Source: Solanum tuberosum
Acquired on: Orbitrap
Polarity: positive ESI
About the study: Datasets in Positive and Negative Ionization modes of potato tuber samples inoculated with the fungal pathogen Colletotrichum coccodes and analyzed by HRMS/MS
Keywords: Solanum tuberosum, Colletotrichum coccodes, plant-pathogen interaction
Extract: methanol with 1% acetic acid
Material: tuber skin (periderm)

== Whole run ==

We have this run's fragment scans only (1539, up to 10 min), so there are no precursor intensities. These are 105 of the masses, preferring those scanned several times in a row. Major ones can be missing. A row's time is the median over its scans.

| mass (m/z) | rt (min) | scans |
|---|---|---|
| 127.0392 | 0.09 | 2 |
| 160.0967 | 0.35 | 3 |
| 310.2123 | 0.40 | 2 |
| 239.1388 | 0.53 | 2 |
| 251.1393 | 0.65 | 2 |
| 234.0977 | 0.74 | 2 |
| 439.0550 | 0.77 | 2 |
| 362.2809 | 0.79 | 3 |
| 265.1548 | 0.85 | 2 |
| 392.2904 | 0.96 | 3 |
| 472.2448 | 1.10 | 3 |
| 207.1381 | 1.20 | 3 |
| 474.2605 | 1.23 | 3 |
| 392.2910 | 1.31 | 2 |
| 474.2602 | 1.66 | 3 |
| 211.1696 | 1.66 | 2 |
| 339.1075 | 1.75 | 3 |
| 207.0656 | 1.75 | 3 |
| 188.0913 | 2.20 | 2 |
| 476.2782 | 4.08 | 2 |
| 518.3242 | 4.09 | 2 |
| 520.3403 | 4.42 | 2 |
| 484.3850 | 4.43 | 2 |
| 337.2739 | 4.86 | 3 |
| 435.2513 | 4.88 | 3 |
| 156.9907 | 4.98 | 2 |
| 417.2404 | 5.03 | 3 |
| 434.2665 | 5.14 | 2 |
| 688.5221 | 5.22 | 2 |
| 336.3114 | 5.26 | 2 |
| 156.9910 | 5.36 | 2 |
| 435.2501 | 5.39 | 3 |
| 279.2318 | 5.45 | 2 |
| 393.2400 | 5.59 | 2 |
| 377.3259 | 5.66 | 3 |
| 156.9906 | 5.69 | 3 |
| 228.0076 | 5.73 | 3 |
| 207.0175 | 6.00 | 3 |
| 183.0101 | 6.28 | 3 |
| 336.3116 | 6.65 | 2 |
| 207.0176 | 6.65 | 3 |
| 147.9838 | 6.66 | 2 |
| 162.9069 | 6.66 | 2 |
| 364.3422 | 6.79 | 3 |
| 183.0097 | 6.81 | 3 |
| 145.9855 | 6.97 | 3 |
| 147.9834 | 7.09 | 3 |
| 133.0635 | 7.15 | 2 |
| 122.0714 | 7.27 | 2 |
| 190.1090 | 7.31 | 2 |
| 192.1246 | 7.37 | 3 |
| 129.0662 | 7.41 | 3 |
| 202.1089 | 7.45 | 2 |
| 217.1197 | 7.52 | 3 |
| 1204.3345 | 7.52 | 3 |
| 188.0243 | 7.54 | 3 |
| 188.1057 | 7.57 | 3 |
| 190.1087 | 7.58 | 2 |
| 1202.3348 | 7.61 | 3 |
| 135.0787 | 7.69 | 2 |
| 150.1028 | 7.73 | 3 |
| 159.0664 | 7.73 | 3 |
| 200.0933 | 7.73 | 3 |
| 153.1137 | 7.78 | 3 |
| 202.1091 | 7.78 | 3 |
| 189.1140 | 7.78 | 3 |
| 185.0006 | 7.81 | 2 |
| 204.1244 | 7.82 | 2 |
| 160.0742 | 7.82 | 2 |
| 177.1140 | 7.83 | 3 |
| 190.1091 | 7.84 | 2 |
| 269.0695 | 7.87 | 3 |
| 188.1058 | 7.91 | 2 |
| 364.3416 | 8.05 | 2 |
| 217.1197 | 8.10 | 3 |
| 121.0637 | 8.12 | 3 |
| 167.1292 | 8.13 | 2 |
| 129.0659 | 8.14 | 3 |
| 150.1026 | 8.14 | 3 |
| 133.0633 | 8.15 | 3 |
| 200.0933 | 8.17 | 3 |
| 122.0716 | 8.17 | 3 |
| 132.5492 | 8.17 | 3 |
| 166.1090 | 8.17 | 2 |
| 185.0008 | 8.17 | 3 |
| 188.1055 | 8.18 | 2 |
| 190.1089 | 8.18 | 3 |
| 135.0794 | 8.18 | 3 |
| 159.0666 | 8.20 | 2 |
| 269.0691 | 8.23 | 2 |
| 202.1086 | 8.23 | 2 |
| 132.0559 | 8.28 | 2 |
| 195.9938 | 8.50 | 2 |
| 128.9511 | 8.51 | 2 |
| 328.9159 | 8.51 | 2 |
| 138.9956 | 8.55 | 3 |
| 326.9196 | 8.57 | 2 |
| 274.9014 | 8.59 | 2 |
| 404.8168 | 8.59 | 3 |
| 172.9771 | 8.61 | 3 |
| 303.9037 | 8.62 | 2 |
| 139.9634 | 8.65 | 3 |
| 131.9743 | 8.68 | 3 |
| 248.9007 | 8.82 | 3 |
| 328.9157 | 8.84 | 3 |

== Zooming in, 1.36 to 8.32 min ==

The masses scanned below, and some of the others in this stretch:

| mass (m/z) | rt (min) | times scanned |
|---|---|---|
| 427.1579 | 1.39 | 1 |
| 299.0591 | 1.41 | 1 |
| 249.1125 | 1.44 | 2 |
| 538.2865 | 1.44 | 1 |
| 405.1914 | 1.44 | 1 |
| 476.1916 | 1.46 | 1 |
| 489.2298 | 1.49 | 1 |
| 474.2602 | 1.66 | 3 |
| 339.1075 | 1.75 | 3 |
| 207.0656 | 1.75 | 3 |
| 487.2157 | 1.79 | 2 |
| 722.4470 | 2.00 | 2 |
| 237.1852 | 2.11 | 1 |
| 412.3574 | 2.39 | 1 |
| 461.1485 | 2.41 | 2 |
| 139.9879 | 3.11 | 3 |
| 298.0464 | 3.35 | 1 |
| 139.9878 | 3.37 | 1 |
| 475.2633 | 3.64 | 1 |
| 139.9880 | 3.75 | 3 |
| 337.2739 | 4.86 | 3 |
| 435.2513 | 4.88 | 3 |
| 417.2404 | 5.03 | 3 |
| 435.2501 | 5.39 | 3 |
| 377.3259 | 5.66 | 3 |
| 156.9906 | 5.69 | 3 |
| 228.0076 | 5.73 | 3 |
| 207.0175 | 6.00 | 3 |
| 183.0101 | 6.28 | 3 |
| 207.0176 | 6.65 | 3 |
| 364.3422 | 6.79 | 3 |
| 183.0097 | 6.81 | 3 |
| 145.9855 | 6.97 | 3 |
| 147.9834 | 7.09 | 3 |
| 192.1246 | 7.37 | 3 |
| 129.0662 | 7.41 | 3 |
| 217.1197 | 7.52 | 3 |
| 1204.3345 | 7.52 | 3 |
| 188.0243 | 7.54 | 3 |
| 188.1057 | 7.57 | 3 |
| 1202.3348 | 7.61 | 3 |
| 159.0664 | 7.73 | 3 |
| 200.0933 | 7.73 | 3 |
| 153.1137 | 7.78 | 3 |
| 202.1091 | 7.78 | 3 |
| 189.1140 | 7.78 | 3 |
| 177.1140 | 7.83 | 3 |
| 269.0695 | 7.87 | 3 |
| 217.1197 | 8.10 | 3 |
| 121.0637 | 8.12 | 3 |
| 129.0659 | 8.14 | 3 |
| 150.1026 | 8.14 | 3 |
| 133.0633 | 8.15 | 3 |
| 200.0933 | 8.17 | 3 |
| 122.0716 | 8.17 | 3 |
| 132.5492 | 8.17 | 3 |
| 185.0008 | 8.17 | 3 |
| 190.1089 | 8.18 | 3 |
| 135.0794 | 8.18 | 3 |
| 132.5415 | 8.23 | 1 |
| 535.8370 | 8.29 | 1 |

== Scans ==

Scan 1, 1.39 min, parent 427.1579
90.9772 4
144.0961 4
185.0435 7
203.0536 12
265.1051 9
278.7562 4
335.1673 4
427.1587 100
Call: Ion C18H28NaO10+, likely [M+Na]+ of C18H28O10; structure open. Confidence 0.94.
Structure candidates for C18H28O10 [M+Na]+, most likely first:
0.09 CC(=CC=CCC(C)C(CC(=O)O)OC1OC(CO)C(O)C(O)C1O)C(=O)O
0.04 COc1cc(C(O)C(C)OC2OC(CO)C(O)C(O)C2O)cc(OC)c1OC
0.87 something else
Assigned peaks:
427.1587: C18H28NaO10+ precursor
265.1051: C12H18NaO5+
203.0536: C6H12NaO6+
185.0435: C6H10NaO5+

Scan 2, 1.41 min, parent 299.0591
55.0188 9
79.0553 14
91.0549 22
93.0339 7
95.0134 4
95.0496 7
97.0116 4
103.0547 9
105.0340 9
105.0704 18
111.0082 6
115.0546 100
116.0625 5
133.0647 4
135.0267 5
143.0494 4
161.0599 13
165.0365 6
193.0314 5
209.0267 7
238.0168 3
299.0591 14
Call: Ranked ion formulas (unconfirmed): C13H15O6S+ 0.67. Top candidate: [M+H]+ of C13H14O6S. Assuming C13H15O6S+: peaks explained: 209.0267 C10H9O3S+, 193.0314 C10H9O2S+, 165.0365 C9H9OS+, 161.0599 C10H9O2+, 135.0267 C8H7S+, 115.0546 C9H7+, 111.0082 C5H3O3+, 105.0704 C8H9+, 105.0340 C7H5O+, 103.0547 C8H7+, 95.0496 C6H7O+, 93.0339 C6H5O+, 91.0549 C7H7+, 79.0553 C6H7+, 55.0188 C3H3O+.

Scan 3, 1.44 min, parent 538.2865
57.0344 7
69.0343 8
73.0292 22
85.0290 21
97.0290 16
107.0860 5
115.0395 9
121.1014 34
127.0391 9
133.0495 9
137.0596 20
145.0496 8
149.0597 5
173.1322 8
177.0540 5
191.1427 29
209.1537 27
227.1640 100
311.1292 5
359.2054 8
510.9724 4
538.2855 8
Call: Ion C24H44NO12+, likely [M+NH4]+ of C24H40O12; structure open. Confidence 0.97.
Assigned peaks:
538.2855: C24H44NO12+ precursor
359.2054: C18H31O7+
227.1640: C13H23O3+
209.1537: C13H21O2+
191.1427: C13H19O+
177.0540: C10H9O3+
173.1322: C13H17+
149.0597: C9H9O2+
145.0496: C6H9O4+
137.0596: C8H9O2+
133.0495: C5H9O4+
127.0391: C6H7O3+
121.1014: C9H13+
115.0395: C5H7O3+
107.0860: C8H11+
97.0290: C5H5O2+
85.0290: C4H5O2+
73.0292: C3H5O2+
69.0343: C4H5O+
57.0344: C3H5O+

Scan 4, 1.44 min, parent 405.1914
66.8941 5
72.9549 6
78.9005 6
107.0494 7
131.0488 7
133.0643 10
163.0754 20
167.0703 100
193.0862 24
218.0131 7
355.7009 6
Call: Composition C22H29O7+; not identified further. Confidence 1.00.
Assigned peaks:
193.0862: C11H13O3+
167.0703: C9H11O3+
163.0754: C10H11O2+
133.0643: C9H9O+
131.0488: C9H7O+
107.0494: C7H7O+

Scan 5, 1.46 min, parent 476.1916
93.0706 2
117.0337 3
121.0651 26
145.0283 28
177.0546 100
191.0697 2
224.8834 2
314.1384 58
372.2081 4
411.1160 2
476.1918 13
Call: Ion C24H30NO9+, likely [M+H]+ of C24H29NO9; structure open. Confidence 1.00. Likely class: Organooxygen compounds.
Structure candidates for C24H29NO9 [M+H]+, most likely first:
0.47 COc1cc(C=CC(=O)NCCc2ccc(O)cc2)ccc1OC1OC(CO)C(O)C(O)C1O
0.30 N-feruloyl tyramine-4-O-glucoside, COc1cc(C=CC(=O)NCCc2ccc(OC3OC(CO)C(O)C(O)C3O)cc2)ccc1O
0.23 something else
Assigned peaks:
476.1918: C24H30NO9+ precursor
314.1384: C18H20NO4+
177.0546: C10H9O3+
145.0283: C9H5O2+
121.0651: C8H9O+

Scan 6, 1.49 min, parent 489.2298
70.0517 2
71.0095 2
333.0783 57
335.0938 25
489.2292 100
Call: Ion C21H38NaO11+, likely [M+Na]+ of C21H38O11; structure open. Confidence 0.99. Likely class: Fatty Acyls.
Assigned peaks:
489.2292: C21H38NaO11+ precursor
335.0938: C11H20NaO10+
333.0783: C11H18NaO10+

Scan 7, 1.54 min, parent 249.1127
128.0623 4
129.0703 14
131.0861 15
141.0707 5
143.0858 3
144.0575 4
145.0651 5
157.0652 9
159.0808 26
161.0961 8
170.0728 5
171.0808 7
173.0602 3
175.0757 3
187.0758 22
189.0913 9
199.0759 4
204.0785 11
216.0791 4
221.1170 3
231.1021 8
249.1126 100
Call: Composition C14H17O4+; not identified further. Confidence 1.00.
Assigned peaks:
249.1126: C14H17O4+ precursor
231.1021: C14H15O3+
221.1170: C13H17O3+
216.0791: C13H12O3+•
204.0785: C12H12O3+•
199.0759: C13H11O2+
189.0913: C12H13O2+
187.0758: C12H11O2+
175.0757: C11H11O2+
173.0602: C11H9O2+
171.0808: C12H11O+
170.0728: C12H10O+•
161.0961: C11H13O+
159.0808: C11H11O+
157.0652: C11H9O+
145.0651: C10H9O+
144.0575: C10H8O+•
143.0858: C11H11+
141.0707: C11H9+
131.0861: C10H11+
129.0703: C10H9+
128.0623: C10H8+•

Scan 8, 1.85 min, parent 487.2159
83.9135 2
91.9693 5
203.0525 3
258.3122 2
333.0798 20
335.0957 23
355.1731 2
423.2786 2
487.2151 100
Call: Tentatively C=CC(C)(CCC=C(C)CO)OC1OC(COC2OCC(O)C(O)C2O)C(O)C(O)C1O or a related isomer (C21H36O11, [M+Na]+). Confidence 0.51. Likely class: Fatty Acyls.
Structure candidates for C21H36O11 [M+Na]+, most likely first:
0.17 C=CC(C)(CCC=C(C)CO)OC1OC(COC2OCC(O)C(O)C2O)C(O)C(O)C1O
0.83 something else
Assigned peaks:
487.2151: C21H36NaO11+ precursor
355.1731: C16H28NaO7+
335.0957: C11H20NaO10+
333.0798: C11H18NaO10+
203.0525: C6H12NaO6+

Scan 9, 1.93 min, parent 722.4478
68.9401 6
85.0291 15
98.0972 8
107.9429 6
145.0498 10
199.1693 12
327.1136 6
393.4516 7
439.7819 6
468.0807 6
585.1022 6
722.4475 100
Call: Best ion formula, uncertain: C39H64NO11+. Confidence 0.56.
Structure candidates for C39H63NO11 [M+H]+, most likely first:
0.38 beta2-Solanine, CC1CCC2C(C)C3C(CC4C5CC=C6CC(OC7OC(CO)C(O)C(OC8OC(CO)C(O)C(O)C8O)C7O)CCC6(C)C5CCC43C)N2C1
0.62 something else
Assigned peaks:
722.4475: C39H64NO11+ precursor
199.1693: C12H23O2+
145.0498: C6H9O4+
98.0972: C6H12N+
85.0291: C4H5O2+

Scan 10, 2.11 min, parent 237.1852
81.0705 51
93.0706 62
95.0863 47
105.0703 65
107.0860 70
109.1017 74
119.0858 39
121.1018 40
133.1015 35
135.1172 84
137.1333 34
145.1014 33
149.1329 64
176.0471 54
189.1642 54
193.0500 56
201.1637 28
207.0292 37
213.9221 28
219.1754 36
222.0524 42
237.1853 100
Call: Ion C15H25O2+, likely [M+H]+ of C15H24O2; structure open. Confidence 0.84.
Structure candidates for C15H24O2 [M+H]+, most likely first:
0.20 Epilubimin, C=C(C)C1CCC2(C1)C(C)CC(O)CC2C=O
0.09 CC(C)=CCCC(C)C12C=CC(C)(CC1)OO2
0.03 CC1(CO)CCCC2(C)C3=C(CCC12)COC3
0.68 something else
Assigned peaks:
237.1853: C15H25O2+ precursor
219.1754: C15H23O+
201.1637: C15H21+
189.1642: C14H21+
149.1329: C11H17+
137.1333: C10H17+
135.1172: C10H15+
133.1015: C10H13+
121.1018: C9H13+
119.0858: C9H11+
109.1017: C8H13+
107.0860: C8H11+
105.0703: C8H9+
95.0863: C7H11+
93.0706: C7H9+
81.0705: C6H9+

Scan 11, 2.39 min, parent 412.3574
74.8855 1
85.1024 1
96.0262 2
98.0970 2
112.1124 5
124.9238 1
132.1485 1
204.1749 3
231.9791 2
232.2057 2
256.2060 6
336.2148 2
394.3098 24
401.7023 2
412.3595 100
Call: Low-mass fragments fit 112.1124 C7H14N+, 98.0970 C6H12N+.

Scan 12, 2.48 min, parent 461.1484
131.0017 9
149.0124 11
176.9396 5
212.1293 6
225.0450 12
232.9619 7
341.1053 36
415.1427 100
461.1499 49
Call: Neutral losses: CH2O2 to 415.1427. Ranked ion formulas (unconfirmed): C21H25N4O6S+ 0.26.

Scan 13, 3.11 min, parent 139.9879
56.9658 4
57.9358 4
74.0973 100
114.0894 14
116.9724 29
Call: Likely inorganic or metal-containing ion. A better scan would help confirm this. Confidence 0.78.

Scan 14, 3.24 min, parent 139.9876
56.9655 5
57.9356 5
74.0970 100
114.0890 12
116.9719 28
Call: Likely inorganic or metal-containing ion. A better scan would help confirm this. Confidence 0.67.

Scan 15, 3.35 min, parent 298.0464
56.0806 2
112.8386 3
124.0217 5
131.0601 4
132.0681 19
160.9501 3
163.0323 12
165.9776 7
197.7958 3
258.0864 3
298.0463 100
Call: Ion C15H12N3S2+, likely [M+H]+ of C15H11N3S2; structure open. Confidence 0.90.
Assigned peaks:
298.0463: C15H12N3S2+ precursor
165.9776: C7H4NS2+
163.0323: C8H7N2S+
132.0681: C8H8N2+•
131.0601: C8H7N2+
124.0217: C6H6NS+

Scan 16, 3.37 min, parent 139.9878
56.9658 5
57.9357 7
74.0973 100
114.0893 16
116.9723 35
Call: Likely inorganic or metal-containing ion. A better scan would help confirm this. Confidence 0.76.

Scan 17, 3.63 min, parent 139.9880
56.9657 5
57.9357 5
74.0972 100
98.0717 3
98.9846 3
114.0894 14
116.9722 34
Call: Likely inorganic or metal-containing ion. A better scan would help confirm this. Confidence 0.78.

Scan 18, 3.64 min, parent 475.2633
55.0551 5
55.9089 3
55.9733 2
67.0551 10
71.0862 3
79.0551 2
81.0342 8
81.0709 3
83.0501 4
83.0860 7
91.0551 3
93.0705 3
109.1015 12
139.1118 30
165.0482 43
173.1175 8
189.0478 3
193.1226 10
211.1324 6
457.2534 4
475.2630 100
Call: Ranked ion formulas (unconfirmed): C26H39N2O4S+ 0.51. Top candidate: [M+H]+ of C26H38N2O4S. Assuming C26H39N2O4S+: peaks explained: 457.2534 C26H37N2O3S+, 211.1324 C12H19O3+, 193.1226 C12H17O2+, 189.0478 C10H9N2S+, 173.1175 C9H17O3+, 165.0482 C8H9N2S+, 139.1118 C9H15O+, 109.1015 C8H13+, 93.0705 C7H9+, 91.0551 C7H7+, 83.0860 C6H11+, 83.0501 C5H7O+, 81.0709 C6H9+, 81.0342 C5H5O+, 79.0551 C6H7+, 71.0862 C5H11+, 67.0551 C5H7+, 55.0551 C4H7+.

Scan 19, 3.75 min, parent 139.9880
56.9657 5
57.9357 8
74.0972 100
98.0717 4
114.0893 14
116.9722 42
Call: Likely inorganic or metal-containing ion. A better scan would help confirm this. Confidence 0.78.

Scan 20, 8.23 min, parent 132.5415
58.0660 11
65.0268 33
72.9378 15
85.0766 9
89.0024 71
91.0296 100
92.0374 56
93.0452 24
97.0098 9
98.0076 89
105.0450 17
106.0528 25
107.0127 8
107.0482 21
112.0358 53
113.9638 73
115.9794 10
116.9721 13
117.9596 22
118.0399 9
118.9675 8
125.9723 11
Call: Unassigned.

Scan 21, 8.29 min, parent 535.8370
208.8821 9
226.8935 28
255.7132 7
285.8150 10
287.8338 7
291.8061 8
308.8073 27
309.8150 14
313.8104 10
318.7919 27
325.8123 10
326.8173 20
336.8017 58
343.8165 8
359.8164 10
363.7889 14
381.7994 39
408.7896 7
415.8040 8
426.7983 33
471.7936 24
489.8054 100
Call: Likely inorganic or metal-containing ion. Confidence 0.80.

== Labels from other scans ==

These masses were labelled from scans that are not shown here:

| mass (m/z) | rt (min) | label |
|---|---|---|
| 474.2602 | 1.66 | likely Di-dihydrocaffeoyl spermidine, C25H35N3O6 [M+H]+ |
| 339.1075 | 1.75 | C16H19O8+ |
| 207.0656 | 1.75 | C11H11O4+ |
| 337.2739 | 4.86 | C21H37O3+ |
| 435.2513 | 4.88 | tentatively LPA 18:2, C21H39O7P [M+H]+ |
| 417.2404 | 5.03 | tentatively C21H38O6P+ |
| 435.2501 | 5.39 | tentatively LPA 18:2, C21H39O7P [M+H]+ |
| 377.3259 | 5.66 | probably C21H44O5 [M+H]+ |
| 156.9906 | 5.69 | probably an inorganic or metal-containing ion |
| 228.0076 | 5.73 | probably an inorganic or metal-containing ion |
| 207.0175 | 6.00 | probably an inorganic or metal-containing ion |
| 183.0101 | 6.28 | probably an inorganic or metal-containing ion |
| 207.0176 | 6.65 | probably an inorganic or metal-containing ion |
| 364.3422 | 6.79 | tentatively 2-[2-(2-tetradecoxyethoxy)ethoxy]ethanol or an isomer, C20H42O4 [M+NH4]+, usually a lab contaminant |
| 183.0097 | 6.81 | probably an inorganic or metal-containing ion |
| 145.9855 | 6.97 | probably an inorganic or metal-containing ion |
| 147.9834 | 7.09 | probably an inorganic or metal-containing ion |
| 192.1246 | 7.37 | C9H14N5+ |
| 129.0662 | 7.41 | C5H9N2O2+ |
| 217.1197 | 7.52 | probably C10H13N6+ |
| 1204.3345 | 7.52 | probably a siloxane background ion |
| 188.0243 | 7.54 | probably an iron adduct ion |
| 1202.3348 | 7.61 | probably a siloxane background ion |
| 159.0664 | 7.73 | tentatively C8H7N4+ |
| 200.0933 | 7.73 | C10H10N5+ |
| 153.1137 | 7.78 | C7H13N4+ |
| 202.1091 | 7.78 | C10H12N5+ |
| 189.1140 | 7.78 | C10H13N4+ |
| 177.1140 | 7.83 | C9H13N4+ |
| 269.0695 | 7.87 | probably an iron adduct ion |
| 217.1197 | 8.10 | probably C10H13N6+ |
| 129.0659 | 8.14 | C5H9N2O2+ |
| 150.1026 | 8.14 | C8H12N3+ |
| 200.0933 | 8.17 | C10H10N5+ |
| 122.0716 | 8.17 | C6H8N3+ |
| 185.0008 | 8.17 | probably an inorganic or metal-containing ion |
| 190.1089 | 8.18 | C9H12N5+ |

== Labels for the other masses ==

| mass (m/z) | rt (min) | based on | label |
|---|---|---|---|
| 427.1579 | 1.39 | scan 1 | probably C18H28O10 [M+Na]+ |
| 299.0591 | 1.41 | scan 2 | unlabelled |
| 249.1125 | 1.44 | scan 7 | C14H17O4+ |
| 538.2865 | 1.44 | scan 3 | probably C24H40O12 [M+NH4]+ |
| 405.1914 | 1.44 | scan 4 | C22H29O7+ |
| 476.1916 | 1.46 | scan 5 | probably C24H29NO9 [M+H]+ |
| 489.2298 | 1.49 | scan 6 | probably C21H38O11 [M+Na]+ |
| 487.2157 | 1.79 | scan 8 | tentatively C=CC(C)(CCC=C(C)CO)OC1OC(COC2OCC(O)C(O)C2O)C(O)C(O)C1O or an isomer, C21H36O11 [M+Na]+ |
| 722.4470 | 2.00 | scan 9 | tentatively C39H64NO11+ |
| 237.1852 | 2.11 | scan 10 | probably C15H24O2 [M+H]+ |
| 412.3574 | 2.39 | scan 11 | unlabelled |
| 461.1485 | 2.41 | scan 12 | unlabelled |
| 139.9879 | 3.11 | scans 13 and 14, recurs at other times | probably an inorganic or metal-containing ion (perhaps background, or a peak's tail) |
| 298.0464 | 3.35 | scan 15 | probably C15H11N3S2 [M+H]+ |
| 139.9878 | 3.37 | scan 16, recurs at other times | probably an inorganic or metal-containing ion (perhaps background, or a peak's tail) |
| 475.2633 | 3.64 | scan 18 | unlabelled |
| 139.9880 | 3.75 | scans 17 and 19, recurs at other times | probably an inorganic or metal-containing ion (perhaps background, or a peak's tail) |
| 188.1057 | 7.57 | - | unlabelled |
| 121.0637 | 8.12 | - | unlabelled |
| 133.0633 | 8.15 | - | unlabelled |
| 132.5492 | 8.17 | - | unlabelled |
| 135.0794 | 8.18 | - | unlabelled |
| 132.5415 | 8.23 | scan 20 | unlabelled |
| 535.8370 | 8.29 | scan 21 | probably an inorganic or metal-containing ion |